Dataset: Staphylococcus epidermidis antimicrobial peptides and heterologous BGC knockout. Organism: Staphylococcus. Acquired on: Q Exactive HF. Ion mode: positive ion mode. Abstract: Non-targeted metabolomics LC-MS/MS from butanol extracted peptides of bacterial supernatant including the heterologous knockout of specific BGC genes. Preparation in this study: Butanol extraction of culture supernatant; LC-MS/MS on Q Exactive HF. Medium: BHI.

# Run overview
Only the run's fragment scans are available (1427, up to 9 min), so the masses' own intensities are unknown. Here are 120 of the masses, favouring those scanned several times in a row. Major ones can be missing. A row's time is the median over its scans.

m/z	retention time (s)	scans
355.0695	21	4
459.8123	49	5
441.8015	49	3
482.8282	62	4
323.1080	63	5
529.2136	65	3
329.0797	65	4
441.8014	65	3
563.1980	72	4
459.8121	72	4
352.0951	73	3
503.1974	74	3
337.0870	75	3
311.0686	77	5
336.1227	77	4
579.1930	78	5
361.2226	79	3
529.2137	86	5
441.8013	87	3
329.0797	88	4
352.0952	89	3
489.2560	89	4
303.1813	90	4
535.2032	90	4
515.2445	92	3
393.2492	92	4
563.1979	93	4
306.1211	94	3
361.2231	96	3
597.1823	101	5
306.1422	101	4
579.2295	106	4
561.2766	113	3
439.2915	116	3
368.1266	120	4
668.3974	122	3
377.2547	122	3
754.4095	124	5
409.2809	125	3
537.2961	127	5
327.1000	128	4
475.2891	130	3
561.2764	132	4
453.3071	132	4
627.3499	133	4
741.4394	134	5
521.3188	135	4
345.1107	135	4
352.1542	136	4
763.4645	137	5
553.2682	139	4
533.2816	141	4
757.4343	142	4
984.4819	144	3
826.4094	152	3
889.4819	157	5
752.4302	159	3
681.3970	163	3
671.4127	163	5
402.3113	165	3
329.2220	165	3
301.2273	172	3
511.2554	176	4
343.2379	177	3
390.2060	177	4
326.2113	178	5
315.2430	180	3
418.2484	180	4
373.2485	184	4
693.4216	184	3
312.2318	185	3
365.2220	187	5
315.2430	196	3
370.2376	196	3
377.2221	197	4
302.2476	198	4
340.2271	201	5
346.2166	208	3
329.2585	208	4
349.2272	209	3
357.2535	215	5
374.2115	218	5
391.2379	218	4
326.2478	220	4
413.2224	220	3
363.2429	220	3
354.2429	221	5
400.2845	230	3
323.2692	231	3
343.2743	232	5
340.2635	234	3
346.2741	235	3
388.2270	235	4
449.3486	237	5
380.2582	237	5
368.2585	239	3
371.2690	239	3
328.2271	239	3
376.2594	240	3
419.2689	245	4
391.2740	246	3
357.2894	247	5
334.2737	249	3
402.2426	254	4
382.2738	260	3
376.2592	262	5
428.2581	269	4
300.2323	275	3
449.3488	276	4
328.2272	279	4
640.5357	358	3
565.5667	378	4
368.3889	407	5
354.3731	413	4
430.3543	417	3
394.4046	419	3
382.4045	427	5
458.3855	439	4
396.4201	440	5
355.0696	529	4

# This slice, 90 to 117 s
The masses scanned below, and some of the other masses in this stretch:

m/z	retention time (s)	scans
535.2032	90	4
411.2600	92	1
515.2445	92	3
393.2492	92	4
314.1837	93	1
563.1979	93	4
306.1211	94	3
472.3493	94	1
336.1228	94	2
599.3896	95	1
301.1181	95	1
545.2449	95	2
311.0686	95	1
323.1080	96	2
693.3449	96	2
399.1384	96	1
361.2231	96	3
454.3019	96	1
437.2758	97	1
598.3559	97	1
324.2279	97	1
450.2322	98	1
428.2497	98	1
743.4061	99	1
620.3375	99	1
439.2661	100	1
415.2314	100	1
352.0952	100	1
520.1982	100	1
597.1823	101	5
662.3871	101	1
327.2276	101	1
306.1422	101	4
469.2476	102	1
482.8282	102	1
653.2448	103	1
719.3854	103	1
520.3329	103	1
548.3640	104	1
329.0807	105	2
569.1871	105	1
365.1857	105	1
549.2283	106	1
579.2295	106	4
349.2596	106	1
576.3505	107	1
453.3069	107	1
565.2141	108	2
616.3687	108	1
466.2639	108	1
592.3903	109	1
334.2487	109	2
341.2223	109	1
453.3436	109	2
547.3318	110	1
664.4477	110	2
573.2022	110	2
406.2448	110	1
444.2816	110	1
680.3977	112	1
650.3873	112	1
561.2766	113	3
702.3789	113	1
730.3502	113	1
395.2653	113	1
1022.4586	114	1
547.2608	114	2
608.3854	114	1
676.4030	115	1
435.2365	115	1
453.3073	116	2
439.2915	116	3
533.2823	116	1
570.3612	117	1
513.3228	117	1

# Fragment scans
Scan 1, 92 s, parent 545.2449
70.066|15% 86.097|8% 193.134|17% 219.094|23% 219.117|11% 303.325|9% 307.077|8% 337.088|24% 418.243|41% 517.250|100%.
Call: Ion C32H34FN2O5+; neutral C32H33FN2O5, RDBE 17; structure open.
Assigned peaks: 70.066 = C4H8N+; 86.097 = C5H12N+; 193.134 = C11H17N2O+; 219.094 = C12H12FN2O+; 219.117 = C17H15+; 418.243 = C27H31FN2O+•; 517.250 = C31H34FN2O4+ (CO lost)

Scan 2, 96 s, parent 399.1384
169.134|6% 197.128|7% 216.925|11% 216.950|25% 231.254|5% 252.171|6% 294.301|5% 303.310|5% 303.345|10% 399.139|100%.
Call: Best ion formula, uncertain: C16H20N6NaO5+. This ion alone may not settle the call.

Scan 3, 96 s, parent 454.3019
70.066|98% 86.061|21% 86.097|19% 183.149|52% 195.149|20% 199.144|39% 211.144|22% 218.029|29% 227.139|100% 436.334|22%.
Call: Best ion formula, uncertain: C22H40N5O5+.
Assigned peaks: 70.066 = C4H8N+; 86.061 = C4H8NO+; 86.097 = C5H12N+; 183.149 = C10H19N2O+; 195.149 = C11H19N2O+; 199.144 = C10H19N2O2+; 211.144 = C11H19N2O2+; 227.139 = C11H19N2O3+

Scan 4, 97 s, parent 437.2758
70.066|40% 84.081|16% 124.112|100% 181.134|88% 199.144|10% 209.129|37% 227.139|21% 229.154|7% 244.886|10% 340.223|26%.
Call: Formula candidates: C22H37N4O5+ 0.57. If right, neutral C22H36N4O5, [M+H]+. If C22H37N4O5+: fragments: 227.139 C11H19N2O3+, 209.129 C11H17N2O2+, 199.144 C10H19N2O2+, 181.134 C10H17N2O+, 124.112 C8H14N+, 84.081 C5H10N+, 70.066 C4H8N+. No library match.

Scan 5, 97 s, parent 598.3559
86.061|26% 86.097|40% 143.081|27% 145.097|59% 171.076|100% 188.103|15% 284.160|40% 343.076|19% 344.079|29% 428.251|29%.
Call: Likely formula C27H47N7O8 ([M+H]+, ion C27H48N7O8+).
Assigned peaks: 86.061 = C4H8NO+; 86.097 = C5H12N+; 143.081 = C6H11N2O2+; 145.097 = C6H13N2O2+; 171.076 = C7H11N2O3+; 188.103 = C7H14N3O3+; 284.160 = C11H20N6O3+•; 343.076 = C11H13N5O8+•; 428.251 = C19H34N5O6+ (C8H14N2O2 lost)

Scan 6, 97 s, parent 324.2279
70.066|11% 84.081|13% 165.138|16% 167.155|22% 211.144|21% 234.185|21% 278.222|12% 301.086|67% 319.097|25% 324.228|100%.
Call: Mass differences fit CH2O2 to 278.222. Fragments with one fitting formula: 167.155 C10H19N2+, 84.081 C5H10N+, 70.066 C4H8N+. Formula: undetermined. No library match.

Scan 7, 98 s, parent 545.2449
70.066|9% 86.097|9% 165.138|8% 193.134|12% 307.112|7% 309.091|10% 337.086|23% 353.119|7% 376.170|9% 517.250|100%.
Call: Fragments with one fitting formula: 86.097 C5H12N+. Formula: undetermined. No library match.

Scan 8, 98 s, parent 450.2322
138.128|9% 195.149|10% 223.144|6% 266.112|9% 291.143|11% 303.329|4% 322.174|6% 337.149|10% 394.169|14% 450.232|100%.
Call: Best ion formula, uncertain: C19H33N5NaO6+. This ion alone may not settle the call.
Assigned peaks: 138.128 = C9H16N+; 195.149 = C11H19N2O+; 223.144 = C12H19N2O2+; 266.112 = C10H17N3NaO4+ (C9H16N2O2 lost); 291.143 = C12H20N4NaO3+ (C7H13NO3 lost); 337.149 = C13H22N4NaO5+ (C6H11NO lost); 450.232 = C19H33N5NaO6+ precursor

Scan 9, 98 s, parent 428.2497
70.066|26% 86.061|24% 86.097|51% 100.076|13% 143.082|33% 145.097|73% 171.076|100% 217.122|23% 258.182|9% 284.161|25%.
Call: Likely formula C19H33N5O6 ([M+H]+, ion C19H34N5O6+).
Assigned peaks: 70.066 = C4H8N+; 86.061 = C4H8NO+; 86.097 = C5H12N+; 100.076 = C5H10NO+; 143.082 = C6H11N2O2+; 145.097 = C6H13N2O2+; 171.076 = C7H11N2O3+; 217.122 = C12H15N3O+•; 258.182 = C12H24N3O3+ (C7H10N2O3 lost); 284.161 = C13H22N3O4+ (C6H12N2O2 lost)

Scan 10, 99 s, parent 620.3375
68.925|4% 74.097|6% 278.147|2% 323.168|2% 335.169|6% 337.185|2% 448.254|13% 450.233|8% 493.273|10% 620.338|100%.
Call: Appears at about the same time as scan 5, and together they fit one molecule, C27H47N7O8, as [M+H]+ there and [M+Na]+ here. The ion is then C27H47N7NaO8+.
Assigned peaks: 74.097 = C4H12N+; 278.147 = C9H20N5O5+; 323.168 = C10H23N6O6+; 337.185 = C14H26N4NaO4+; 620.338 = C27H47N7NaO8+ precursor

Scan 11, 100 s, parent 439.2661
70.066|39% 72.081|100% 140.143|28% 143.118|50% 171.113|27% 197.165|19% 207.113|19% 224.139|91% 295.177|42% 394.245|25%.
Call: Mass differences fit CH3NO to 394.245. Fragments with one fitting formula: 171.113 C8H15N2O2+, 143.118 C7H15N2O+, 72.081 C4H10N+, 70.066 C4H8N+. Formula candidates: C20H35N6O5+ 0.18. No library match.

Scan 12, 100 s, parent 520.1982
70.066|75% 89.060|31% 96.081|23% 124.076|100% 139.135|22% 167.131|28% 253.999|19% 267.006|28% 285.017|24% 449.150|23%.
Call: Fragments with one fitting formula: 124.076 C7H10NO+, 96.081 C6H10N+, 89.060 C4H9O2+, 70.066 C4H8N+. Formula: undetermined. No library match.

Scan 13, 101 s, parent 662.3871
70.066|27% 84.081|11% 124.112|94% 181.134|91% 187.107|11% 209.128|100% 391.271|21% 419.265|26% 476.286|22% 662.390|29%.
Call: Fragments with one fitting formula: 124.112 C8H14N+, 84.081 C5H10N+, 70.066 C4H8N+. Formula: undetermined. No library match.

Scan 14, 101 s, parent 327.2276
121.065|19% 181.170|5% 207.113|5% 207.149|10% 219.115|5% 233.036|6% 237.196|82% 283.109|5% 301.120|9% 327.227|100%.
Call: Best ion formula, uncertain: C17H31N2O4+.
Assigned peaks: 121.065 = C8H9O+; 181.170 = C11H21N2+ (C6H10O4 lost); 237.196 = C14H25N2O+ (C3H6O3 lost); 327.227 = C17H31N2O4+ precursor

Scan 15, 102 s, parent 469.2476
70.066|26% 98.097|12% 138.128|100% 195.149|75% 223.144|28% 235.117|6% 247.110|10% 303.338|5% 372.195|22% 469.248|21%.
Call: Fragments with one fitting formula: 138.128 C9H16N+, 98.097 C6H12N+, 70.066 C4H8N+. Formula candidates: C22H37N4O5S+ 0.16. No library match.

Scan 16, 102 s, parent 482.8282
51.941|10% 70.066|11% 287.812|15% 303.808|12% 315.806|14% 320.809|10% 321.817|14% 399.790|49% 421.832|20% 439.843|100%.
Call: Likely inorganic or metal-containing ion.

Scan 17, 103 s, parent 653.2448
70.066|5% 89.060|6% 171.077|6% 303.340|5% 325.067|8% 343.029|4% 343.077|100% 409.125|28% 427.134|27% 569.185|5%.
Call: Fragments with one fitting formula: 171.077 C7H11N2O3+, 89.060 C4H9O2+. Formula: undetermined. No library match.

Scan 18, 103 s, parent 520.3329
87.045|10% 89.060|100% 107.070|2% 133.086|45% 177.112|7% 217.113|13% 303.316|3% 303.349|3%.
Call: Level 3: C22H46O12 | [M+NH4]+ | undecaethylene glycol or isomer | OCCOCCOCCOCCOCCOCCOCCOCCOCCOCCOCCO. Compound class: Organooxygen compounds.
Assigned peaks: 87.045 = C4H7O2+; 89.060 = C4H9O2+; 133.086 = C6H13O3+; 177.112 = C8H17O4+

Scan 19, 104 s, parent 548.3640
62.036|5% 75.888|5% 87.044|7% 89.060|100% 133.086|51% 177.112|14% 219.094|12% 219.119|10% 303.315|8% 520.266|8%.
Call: Likely formula C24H50O12 ([M+NH4]+, ion C24H54NO12+). Likely class: Organooxygen compounds.
Candidates for C24H50O12 [M+NH4]+, with the chance of each: CCOCCOCCOCCOCCOCCOCCOCCOCCOCCOCCOCCO (in silico) (0.13); something else (0.87)
Assigned peaks: 87.044 = C4H7O2+; 89.060 = C4H9O2+; 133.086 = C6H13O3+; 177.112 = C8H17O4+

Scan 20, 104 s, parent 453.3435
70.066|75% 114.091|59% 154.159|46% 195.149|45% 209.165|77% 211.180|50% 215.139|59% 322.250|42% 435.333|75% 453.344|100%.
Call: Ion formula C24H45N4O4+; adduct and structure open.
Assigned peaks: 70.066 = C4H8N+; 114.091 = C6H12NO+; 154.159 = C10H20N+; 195.149 = C11H19N2O+; 209.165 = C12H21N2O+; 215.139 = C10H19N2O3+; 322.250 = C18H32N3O2+ (C6H13NO2 lost); 435.333 = C24H43N4O3+ (H2O lost); 453.344 = C24H45N4O4+ precursor

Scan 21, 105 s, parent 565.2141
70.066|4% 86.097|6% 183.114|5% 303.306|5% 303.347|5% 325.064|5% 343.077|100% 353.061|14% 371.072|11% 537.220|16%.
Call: Mass differences fit CO to 537.220. Fragments with one fitting formula: 86.097 C5H12N+. Formula: undetermined. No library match.

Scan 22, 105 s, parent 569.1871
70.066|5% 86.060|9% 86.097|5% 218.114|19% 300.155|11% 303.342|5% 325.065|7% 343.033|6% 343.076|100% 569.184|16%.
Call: Fragments with one fitting formula: 86.097 C5H12N+, 86.060 C4H8NO+, 70.066 C4H8N+. Formula: undetermined. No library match.

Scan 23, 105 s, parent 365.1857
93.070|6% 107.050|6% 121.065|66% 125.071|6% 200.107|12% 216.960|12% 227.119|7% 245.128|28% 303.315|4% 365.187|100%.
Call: Ion formula C22H25N2O3+; adduct and structure open.
Assigned peaks: 93.070 = C7H9+; 107.050 = C7H7O+; 121.065 = C8H9O+; 125.071 = C6H9N2O+; 200.107 = C13H14NO+ (C9H11NO2 lost); 227.119 = C14H15N2O+ (C8H10O2 lost); 245.128 = C14H17N2O2+ (C8H8O lost); 365.187 = C22H25N2O3+ precursor

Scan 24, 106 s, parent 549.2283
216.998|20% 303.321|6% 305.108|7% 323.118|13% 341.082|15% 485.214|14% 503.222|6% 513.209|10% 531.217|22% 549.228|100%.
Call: Mass differences fit 2 H2O to 513.209, CH2O2 + H2O to 485.214. Formula: undetermined. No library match.

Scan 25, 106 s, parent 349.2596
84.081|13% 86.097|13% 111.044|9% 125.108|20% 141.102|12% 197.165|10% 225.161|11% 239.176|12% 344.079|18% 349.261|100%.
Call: Fragments with one fitting formula: 141.102 C7H13N2O+, 125.108 C7H13N2+, 111.044 C6H7O2+, 86.097 C5H12N+, 84.081 C5H10N+. Formula: undetermined. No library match.

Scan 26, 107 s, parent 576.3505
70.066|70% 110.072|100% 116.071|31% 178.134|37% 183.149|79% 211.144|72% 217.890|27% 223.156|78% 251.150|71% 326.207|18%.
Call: Likely formula C28H45N7O6 ([M+H]+, ion C28H46N7O6+). Likely class: Polypeptides.
Assigned peaks: 70.066 = C4H8N+; 110.072 = C5H8N3+; 116.071 = C5H10NO2+; 178.134 = C10H16N3+; 183.149 = C10H19N2O+; 211.144 = C11H19N2O2+; 326.207 = C14H26N6O3+•

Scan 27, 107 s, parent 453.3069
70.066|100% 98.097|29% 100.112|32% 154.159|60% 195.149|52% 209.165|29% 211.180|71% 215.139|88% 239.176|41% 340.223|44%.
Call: Likely formula C23H40N4O5 ([M+H]+, ion C23H41N4O5+).
Assigned peaks: 70.066 = C4H8N+; 98.097 = C6H12N+; 100.112 = C6H14N+; 154.159 = C10H20N+; 195.149 = C11H19N2O+; 209.165 = C12H21N2O+; 211.180 = C12H23N2O+; 215.139 = C10H19N2O3+; 239.176 = C13H23N2O2+; 340.223 = C17H30N3O4+ (C6H11NO lost)

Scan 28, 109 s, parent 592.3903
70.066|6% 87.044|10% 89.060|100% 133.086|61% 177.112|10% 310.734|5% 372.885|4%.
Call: Likely formula C26H54O13 ([M+NH4]+, ion C26H58NO13+). Likely class: Organooxygen compounds.
Candidates for C26H54O13 [M+NH4]+, with the chance of each: CCOCCOCCOCCOCCOCCOCCOCCOCCOCCOCCOCCOCCO (0.16); OCCOCCOCCOCCOCCOCCCCOCCOCCOCCOCCOCCOCCO (0.09); something else (0.75)
Assigned peaks: 87.044 = C4H7O2+; 89.060 = C4H9O2+; 133.086 = C6H13O3+; 177.112 = C8H17O4+

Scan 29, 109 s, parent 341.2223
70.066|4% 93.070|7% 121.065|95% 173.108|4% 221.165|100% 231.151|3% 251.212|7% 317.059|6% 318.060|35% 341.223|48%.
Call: Likely formula C21H28N2O2 ([M+H]+, ion C21H29N2O2+).
Assigned peaks: 70.066 = C4H8N+; 93.070 = C7H9+; 121.065 = C8H9O+; 221.165 = C13H21N2O+ (C8H8O lost); 341.223 = C21H29N2O2+ precursor

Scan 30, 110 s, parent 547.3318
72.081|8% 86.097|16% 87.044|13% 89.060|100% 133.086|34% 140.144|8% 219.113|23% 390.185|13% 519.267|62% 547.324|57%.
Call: Fragments with one fitting formula: 140.144 C9H18N+, 133.086 C6H13O3+, 89.060 C4H9O2+, 87.044 C4H7O2+, 86.097 C5H12N+, 72.081 C4H10N+. Formula: undetermined. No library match.

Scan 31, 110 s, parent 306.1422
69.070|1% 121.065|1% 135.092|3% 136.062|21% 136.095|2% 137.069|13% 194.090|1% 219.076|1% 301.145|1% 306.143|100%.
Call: Fragments with one fitting formula: 136.062 C5H6N5+, 69.070 C5H9+. Formula: undetermined. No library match.

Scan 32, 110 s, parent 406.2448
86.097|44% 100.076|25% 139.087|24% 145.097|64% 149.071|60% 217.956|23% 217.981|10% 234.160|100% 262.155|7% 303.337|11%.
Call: Formula candidates: C20H32N5O4+ 0.56. If right, neutral C20H31N5O4, [M+H]+. If C20H32N5O4+: assigned product ions: 262.155 C14H20N3O2+, 234.160 C13H20N3O+, 149.071 C8H9N2O+, 145.097 C6H13N2O2+, 139.087 C7H11N2O+, 100.076 C5H10NO+, 86.097 C5H12N+. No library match.

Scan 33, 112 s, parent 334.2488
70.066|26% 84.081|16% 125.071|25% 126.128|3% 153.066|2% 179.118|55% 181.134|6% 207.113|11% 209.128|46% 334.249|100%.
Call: Formula candidates: C19H32N3O2+ 0.69. If right, neutral C19H31N3O2, [M+H]+. If C19H32N3O2+: fragments: 209.128 C11H17N2O2+, 207.113 C11H15N2O2+, 181.134 C10H17N2O+, 179.118 C10H15N2O+, 126.128 C8H16N+, 125.071 C6H9N2O+, 84.081 C5H10N+, 70.066 C4H8N+. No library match.

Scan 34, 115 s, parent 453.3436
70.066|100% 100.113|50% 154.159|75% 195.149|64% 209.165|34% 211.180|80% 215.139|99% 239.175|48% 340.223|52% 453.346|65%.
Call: Ion formula C24H45N4O4+; adduct and structure open.
Assigned peaks: 70.066 = C4H8N+; 100.113 = C6H14N+; 154.159 = C10H20N+; 195.149 = C11H19N2O+; 209.165 = C12H21N2O+; 211.180 = C12H23N2O+; 215.139 = C10H19N2O3+; 239.175 = C13H23N2O2+; 340.223 = C17H30N3O4+ (C7H15N lost); 453.346 = C24H45N4O4+ precursor

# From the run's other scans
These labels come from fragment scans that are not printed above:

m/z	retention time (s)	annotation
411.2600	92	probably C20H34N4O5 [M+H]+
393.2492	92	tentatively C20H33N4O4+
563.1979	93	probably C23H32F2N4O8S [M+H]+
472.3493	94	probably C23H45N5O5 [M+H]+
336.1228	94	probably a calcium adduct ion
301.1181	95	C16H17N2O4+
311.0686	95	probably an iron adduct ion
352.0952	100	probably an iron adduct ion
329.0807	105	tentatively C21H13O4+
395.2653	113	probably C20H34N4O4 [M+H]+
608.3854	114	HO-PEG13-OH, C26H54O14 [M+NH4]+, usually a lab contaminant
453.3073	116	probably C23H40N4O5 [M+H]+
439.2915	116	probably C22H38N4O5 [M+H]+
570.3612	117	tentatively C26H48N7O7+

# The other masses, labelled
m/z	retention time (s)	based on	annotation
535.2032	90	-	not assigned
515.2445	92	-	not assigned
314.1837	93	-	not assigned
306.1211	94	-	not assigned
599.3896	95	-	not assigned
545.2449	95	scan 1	C32H34FN2O5+
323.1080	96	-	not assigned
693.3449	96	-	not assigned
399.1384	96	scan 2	tentatively C16H20N6NaO5+
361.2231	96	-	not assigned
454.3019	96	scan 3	tentatively C22H40N5O5+
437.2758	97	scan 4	not assigned
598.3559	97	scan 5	probably C27H47N7O8 [M+H]+
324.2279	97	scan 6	not assigned
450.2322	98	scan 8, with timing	probably [M+Na]+ of the molecule that gives 428.2497 (C19H33N5O6)
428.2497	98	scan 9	probably C19H33N5O6 [M+H]+
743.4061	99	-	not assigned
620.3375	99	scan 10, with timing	probably [M+Na]+ of the molecule that gives 598.3559 (C27H47N7O8)
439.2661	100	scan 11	not assigned
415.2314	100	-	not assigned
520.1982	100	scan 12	not assigned
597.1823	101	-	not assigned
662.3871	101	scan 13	not assigned
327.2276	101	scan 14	tentatively C17H31N2O4+
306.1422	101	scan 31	not assigned
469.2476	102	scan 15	not assigned
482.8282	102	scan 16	probably an inorganic or metal-containing ion
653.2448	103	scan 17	not assigned
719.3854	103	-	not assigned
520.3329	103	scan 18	tentatively undecaethylene glycol or an isomer, C22H46O12 [M+NH4]+, usually a lab contaminant
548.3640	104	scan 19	probably C24H50O12 [M+NH4]+
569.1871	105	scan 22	not assigned
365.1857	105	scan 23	C22H25N2O3+
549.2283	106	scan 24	not assigned
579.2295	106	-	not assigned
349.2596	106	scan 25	not assigned
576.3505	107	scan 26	probably C28H45N7O6 [M+H]+
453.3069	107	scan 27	probably C23H40N4O5 [M+H]+
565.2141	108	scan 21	not assigned
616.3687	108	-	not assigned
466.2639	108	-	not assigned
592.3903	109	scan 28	probably C26H54O13 [M+NH4]+
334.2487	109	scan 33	not assigned
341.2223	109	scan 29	probably C21H28N2O2 [M+H]+
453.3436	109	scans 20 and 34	C24H45N4O4+
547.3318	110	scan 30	not assigned
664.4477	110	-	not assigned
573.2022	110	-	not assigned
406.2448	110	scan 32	not assigned
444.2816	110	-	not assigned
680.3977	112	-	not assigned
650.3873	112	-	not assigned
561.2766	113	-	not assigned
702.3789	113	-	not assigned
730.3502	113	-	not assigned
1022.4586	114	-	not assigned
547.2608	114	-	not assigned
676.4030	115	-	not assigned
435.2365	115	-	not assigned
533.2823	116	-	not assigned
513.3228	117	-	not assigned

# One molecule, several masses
- At 97 s, 2 masses probably come from one molecule, C27H47N7O8: 598.3559 [M+H]+ and 620.3375 [M+Na]+.
- At 98 s, 2 masses probably come from one molecule, C19H33N5O6: 428.2497 [M+H]+ and 450.2322 [M+Na]+.